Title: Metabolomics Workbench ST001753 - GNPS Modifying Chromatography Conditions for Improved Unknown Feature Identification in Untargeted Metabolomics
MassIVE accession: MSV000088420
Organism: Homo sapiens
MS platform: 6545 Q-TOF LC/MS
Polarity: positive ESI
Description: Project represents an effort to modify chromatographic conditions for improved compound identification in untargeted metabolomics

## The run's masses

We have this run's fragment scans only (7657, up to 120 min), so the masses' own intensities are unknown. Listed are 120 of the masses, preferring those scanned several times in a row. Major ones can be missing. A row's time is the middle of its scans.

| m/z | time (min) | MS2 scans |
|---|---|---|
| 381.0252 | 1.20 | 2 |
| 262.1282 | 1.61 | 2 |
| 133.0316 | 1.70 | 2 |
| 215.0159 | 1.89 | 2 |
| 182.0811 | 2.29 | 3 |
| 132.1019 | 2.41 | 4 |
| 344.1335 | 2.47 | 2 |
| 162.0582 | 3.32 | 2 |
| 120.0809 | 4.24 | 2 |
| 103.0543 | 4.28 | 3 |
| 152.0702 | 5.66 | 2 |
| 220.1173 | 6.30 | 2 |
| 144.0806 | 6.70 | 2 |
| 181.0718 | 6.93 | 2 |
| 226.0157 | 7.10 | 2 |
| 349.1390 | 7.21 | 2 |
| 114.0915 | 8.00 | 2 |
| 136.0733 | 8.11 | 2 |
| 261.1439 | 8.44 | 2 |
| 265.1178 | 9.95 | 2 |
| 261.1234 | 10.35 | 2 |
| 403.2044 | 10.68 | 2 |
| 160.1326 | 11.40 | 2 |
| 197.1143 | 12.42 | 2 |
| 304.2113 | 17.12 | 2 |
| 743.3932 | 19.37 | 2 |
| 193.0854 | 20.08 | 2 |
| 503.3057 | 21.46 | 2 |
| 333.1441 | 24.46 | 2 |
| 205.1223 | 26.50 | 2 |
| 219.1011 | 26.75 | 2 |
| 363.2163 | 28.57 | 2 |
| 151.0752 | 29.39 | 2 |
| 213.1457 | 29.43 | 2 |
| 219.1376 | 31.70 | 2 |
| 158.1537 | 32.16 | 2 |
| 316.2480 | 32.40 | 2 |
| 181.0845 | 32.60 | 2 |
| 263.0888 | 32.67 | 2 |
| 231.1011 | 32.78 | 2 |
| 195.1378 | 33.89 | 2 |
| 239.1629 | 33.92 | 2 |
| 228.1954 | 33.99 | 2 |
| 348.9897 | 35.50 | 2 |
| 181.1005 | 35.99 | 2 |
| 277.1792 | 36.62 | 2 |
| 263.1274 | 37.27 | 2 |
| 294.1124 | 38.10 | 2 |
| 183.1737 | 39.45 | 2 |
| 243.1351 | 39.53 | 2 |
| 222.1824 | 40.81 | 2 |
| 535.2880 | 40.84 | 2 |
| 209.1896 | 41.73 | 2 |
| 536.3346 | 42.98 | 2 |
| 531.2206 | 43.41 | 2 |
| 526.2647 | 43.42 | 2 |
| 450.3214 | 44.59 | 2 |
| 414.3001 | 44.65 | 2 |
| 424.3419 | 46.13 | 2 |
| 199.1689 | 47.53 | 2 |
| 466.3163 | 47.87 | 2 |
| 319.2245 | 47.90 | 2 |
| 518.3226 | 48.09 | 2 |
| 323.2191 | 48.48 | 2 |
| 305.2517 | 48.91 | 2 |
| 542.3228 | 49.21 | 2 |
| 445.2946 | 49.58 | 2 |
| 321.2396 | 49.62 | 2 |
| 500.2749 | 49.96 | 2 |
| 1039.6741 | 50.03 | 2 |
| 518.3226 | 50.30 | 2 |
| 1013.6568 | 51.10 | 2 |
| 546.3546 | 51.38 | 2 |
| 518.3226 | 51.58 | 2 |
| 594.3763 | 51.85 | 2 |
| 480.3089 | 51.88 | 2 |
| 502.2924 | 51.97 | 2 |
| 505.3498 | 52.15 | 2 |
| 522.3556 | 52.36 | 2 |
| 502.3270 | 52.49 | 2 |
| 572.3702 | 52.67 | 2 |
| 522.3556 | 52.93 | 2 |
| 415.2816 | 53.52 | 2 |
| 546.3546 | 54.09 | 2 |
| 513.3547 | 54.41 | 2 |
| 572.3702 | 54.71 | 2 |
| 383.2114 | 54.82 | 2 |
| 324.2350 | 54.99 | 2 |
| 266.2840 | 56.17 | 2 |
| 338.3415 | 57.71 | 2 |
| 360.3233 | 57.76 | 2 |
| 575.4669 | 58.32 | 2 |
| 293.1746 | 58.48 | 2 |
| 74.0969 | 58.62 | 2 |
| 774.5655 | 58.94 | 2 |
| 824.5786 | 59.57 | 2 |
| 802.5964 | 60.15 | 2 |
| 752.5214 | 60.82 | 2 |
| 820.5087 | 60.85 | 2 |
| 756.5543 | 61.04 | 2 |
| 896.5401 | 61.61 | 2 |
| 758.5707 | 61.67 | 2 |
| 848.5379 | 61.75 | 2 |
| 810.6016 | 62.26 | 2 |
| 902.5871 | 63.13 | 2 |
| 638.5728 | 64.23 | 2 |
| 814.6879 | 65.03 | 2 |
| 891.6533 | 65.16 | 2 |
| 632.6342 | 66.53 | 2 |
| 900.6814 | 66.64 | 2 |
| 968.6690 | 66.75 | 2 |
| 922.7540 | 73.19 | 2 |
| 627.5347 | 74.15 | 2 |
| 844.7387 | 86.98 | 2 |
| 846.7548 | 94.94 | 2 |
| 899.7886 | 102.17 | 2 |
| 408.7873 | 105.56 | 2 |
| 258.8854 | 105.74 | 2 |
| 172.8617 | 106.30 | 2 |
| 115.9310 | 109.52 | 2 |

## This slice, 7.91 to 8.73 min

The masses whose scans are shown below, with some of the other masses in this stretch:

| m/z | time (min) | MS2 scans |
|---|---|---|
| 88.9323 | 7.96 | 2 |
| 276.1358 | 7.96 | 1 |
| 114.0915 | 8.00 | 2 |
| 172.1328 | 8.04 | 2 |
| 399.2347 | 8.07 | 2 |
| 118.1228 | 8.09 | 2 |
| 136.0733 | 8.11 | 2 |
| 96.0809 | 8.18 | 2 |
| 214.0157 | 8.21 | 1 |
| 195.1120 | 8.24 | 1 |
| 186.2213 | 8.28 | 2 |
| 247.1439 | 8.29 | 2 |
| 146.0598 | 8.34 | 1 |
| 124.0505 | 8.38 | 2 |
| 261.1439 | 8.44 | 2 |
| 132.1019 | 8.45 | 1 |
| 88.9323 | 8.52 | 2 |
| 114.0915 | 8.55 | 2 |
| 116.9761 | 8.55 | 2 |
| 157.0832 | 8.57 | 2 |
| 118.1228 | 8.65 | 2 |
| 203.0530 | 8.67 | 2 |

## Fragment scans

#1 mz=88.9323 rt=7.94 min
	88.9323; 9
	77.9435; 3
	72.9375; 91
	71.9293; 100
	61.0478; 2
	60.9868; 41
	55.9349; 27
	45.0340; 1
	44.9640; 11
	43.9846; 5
Reads as inorganic or metal-containing ion. Confidence 0.80.

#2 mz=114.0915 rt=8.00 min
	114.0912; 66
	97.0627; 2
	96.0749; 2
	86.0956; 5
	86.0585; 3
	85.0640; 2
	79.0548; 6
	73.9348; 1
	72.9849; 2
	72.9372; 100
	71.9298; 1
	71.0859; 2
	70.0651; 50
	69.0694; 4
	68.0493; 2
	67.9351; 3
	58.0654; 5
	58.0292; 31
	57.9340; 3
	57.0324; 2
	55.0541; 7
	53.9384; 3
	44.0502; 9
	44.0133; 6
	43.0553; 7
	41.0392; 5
Likely formula C6H11NO ([M+H]+, ion C6H12NO+).

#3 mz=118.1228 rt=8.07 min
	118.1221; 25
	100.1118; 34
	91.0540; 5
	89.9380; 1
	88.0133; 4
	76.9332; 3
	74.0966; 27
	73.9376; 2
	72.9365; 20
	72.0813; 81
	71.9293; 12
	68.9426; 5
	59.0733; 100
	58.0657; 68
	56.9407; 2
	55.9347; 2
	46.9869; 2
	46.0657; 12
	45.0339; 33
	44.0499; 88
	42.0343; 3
Likely N,N-Diethylethanolamine, CCN(CC)CCO (C6H15NO, [M+H]+). Confidence 0.79.
Possible structures for C6H15NO [M+H]+ (probability): N,N-Diethylethanolamine, CCN(CC)CCO, p=0.79; other, p=0.21
Peak assignments: m/z 44.0499 C2H6N+; m/z 45.0339 C2H5O+; m/z 46.0657 C2H8N+; m/z 58.0657 C3H8N+; m/z 72.0813 C4H10N+; m/z 74.0966 C4H12N+; m/z 100.1118 C6H14N+; m/z 118.1221 C6H16NO+ (precursor)

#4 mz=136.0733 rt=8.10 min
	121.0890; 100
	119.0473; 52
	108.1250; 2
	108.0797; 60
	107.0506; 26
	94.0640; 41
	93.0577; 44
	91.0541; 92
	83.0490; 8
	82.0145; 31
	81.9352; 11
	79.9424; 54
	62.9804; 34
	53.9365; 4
Ion formula probably C6H11NNaO+. This ion alone may not settle the call.

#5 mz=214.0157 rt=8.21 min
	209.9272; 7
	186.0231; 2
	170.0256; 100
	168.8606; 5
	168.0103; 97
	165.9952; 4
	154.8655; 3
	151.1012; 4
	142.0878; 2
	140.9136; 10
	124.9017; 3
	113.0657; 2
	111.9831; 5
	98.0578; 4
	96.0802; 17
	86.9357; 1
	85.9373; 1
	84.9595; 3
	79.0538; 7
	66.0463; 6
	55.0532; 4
Neutral losses: CO2 to 170.0256, CH2O2 to 168.0103. Fragments with one fitting formula: 79.0538 C6H7+.

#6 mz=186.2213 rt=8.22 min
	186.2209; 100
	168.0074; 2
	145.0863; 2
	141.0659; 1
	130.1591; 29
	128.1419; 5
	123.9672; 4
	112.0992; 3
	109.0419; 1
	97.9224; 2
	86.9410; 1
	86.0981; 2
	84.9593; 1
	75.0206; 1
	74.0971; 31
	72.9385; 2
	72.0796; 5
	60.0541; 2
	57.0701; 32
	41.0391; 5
Ion formula probably C12H28N+. The call may need more than this one scan. Confidence 0.84.
Peak assignments: m/z 41.0391 C3H5+; m/z 57.0701 C4H9+; m/z 72.0796 C4H10N+; m/z 74.0971 C4H12N+; m/z 130.1591 C8H20N+; m/z 186.2209 C12H28N+ (precursor)

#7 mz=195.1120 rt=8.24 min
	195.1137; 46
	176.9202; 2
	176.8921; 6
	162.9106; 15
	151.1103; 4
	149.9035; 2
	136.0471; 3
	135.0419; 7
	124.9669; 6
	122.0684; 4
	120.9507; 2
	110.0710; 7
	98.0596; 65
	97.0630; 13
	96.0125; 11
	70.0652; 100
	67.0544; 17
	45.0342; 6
The ion is C10H15N2O2+. This scan alone may not settle the call. Confidence 0.94.
Peak assignments: m/z 45.0342 C2H5O+; m/z 67.0544 C5H7+; m/z 70.0652 C4H8N+; m/z 98.0596 C5H8NO+; m/z 195.1137 C10H15N2O2+ (precursor)

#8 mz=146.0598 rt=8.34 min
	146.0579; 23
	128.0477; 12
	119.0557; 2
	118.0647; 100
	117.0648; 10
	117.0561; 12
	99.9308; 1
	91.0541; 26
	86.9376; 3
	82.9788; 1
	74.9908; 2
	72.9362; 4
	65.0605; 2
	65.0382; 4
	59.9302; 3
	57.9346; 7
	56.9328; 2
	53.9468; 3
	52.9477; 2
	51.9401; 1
The ion is C9H8NO+. This scan alone may not settle the call. Confidence 0.98.
Peak assignments: m/z 65.0382 C5H5+; m/z 91.0541 C7H7+; m/z 117.0561 C8H7N+•; m/z 118.0647 C8H8N+

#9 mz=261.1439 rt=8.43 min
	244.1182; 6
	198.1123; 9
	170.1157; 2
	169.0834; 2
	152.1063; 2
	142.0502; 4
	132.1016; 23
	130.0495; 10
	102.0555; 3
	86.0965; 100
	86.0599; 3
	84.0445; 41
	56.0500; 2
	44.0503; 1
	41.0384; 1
[M+H]+ of C11H20N2O5; a weak lead is 2-[[(4S)-4-amino-4-carboxybutanoyl]amino]hexanoic acid, CCCCC(NC(=O)CCC(N)C(=O)O)C(=O)O or something close to it. Confidence 0.51. Likely class: Carboxylic acids and derivatives.
Peak assignments: m/z 84.0445 C4H6NO+; m/z 86.0965 C5H12N+; m/z 130.0495 C5H8NO3+; m/z 132.1016 C6H14NO2+; m/z 198.1123 C10H16NO3+; m/z 244.1182 C11H18NO5+

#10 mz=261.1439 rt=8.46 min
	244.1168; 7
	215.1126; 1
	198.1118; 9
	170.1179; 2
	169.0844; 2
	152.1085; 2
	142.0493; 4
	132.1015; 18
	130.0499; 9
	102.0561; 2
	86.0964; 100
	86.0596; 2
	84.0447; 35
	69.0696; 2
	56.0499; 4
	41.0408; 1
[M+H]+ of C11H20N2O5; a weak lead is 2-[[(4S)-4-amino-4-carboxybutanoyl]amino]hexanoic acid, CCCCC(NC(=O)CCC(N)C(=O)O)C(=O)O or something close to it. Confidence 0.51. Likely class: Carboxylic acids and derivatives.
Peak assignments: m/z 84.0447 C4H6NO+; m/z 86.0964 C5H12N+; m/z 130.0499 C5H8NO3+; m/z 132.1015 C6H14NO2+; m/z 142.0493 C6H8NO3+; m/z 198.1118 C10H16NO3+; m/z 244.1168 C11H18NO5+

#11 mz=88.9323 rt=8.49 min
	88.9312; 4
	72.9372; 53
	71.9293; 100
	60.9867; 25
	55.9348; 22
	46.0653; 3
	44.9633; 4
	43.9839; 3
Reads as inorganic or metal-containing ion. Confidence 0.80.

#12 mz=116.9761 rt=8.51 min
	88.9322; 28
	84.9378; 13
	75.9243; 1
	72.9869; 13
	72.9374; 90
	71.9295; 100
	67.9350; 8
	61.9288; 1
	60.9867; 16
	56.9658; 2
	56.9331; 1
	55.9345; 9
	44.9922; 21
Reads as inorganic or metal-containing ion. Confidence 0.80.

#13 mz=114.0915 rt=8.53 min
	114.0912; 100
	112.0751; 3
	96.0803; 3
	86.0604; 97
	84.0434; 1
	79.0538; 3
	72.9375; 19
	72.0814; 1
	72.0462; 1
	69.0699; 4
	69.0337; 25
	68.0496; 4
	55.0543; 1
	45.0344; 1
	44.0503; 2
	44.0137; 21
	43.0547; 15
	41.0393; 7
Likely Caprolactam, OC1=NCCCCC1 (C6H11NO, [M+H]+). Confidence 0.78.
Possible structures for C6H11NO [M+H]+ (probability): Caprolactam, OC1=NCCCCC1, p=0.78; other, p=0.22
Peak assignments: m/z 41.0393 C3H5+; m/z 43.0547 C3H7+; m/z 44.0137 CH2NO+; m/z 69.0337 C4H5O+; m/z 69.0699 C5H9+; m/z 86.0604 C4H8NO+; m/z 114.0912 C6H12NO+ (precursor)

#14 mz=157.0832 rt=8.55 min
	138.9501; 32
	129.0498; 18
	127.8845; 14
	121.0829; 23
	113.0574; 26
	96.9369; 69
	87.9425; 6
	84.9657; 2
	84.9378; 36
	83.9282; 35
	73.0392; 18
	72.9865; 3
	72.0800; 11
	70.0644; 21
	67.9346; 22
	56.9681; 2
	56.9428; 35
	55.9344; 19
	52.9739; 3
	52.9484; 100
No confident match or formula.

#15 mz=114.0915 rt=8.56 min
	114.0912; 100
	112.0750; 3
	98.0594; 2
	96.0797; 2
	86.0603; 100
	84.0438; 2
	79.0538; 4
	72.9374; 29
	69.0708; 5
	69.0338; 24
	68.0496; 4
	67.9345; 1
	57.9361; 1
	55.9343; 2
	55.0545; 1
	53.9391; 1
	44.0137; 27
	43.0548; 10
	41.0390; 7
Putatively 1-Ethyl-2-pyrrolidinone (C6H11NO, [M+H]+): CCN1CCCC1=O Regioisomers cannot be ruled out by MS2.
Peak assignments: m/z 41.0390 C3H5+; m/z 43.0548 C3H7+; m/z 44.0137 CH2NO+; m/z 55.0545 C4H7+; m/z 68.0496 C4H6N+; m/z 69.0338 C4H5O+; m/z 84.0438 C4H6NO+; m/z 86.0603 C4H8NO+; m/z 114.0912 C6H12NO+ (precursor)

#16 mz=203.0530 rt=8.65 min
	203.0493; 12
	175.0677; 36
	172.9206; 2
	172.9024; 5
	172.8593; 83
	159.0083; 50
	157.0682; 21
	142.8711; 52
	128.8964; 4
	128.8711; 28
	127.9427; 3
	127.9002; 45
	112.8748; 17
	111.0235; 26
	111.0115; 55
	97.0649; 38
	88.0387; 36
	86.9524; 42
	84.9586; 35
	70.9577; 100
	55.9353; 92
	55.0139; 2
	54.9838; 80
Not annotated.

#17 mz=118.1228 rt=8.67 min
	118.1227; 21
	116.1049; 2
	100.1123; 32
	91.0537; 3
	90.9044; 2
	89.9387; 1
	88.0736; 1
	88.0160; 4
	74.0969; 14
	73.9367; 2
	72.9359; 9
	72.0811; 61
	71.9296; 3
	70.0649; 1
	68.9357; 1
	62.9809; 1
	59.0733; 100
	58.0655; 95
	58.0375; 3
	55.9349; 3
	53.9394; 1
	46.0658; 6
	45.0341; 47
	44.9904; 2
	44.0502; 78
Likely N,N-Diethylethanolamine, CCN(CC)CCO (C6H15NO, [M+H]+). Confidence 0.80. Likely class: Organonitrogen compounds.
Possible structures for C6H15NO [M+H]+ (probability): N,N-Diethylethanolamine, CCN(CC)CCO, p=0.80; other, p=0.20
Peak assignments: m/z 44.0502 C2H6N+; m/z 45.0341 C2H5O+; m/z 46.0658 C2H8N+; m/z 58.0655 C3H8N+; m/z 72.0811 C4H10N+; m/z 74.0969 C4H12N+; m/z 100.1123 C6H14N+; m/z 118.1227 C6H16NO+ (precursor)

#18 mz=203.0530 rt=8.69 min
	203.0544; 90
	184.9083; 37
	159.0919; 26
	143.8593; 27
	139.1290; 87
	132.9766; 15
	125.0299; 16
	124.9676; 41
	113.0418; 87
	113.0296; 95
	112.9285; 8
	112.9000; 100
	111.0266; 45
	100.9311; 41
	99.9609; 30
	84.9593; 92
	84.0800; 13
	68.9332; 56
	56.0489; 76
Fragments with one fitting formula: 56.0489 C3H6N+.

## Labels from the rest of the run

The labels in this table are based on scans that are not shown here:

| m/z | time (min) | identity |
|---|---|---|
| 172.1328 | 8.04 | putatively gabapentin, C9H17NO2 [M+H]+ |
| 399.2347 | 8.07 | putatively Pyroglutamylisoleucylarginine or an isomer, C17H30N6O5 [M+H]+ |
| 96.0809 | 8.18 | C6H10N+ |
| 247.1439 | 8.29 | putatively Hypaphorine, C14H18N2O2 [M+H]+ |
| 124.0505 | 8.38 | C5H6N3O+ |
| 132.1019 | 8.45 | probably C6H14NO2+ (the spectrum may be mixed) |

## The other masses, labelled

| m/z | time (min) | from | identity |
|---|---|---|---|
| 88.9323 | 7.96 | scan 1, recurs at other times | probably an inorganic or metal-containing ion (perhaps background, or a peak's tail) |
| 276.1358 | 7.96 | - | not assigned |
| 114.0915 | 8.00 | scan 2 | probably C6H11NO [M+H]+ |
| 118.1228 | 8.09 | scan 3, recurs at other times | likely N,N-Diethylethanolamine, C6H15NO [M+H]+, usually a lab contaminant (perhaps background, or a peak's tail) |
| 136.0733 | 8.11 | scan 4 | tentatively C6H11NNaO+ |
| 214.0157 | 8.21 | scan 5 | not assigned |
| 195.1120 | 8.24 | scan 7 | probably C10H15N2O2+ |
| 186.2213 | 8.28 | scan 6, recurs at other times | tentatively C12H28N+ (perhaps background, or a peak's tail) |
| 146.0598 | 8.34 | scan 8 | probably C9H8NO+ |
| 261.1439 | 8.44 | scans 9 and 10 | tentatively 2-[[(4S)-4-amino-4-carboxybutanoyl]amino]hexanoic acid or an isomer, C11H20N2O5 [M+H]+ |
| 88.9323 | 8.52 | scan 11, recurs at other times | probably an inorganic or metal-containing ion (perhaps background, or a peak's tail) |
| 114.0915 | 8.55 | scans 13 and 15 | likely Caprolactam, C6H11NO [M+H]+, usually a lab contaminant |
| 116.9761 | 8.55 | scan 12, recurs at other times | probably an inorganic or metal-containing ion (perhaps background, or a peak's tail) |
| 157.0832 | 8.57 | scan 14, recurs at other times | not assigned (perhaps background, or a peak's tail) |
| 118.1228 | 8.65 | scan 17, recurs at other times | likely N,N-Diethylethanolamine, C6H15NO [M+H]+, usually a lab contaminant (perhaps background, or a peak's tail) |
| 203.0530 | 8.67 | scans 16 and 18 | not assigned |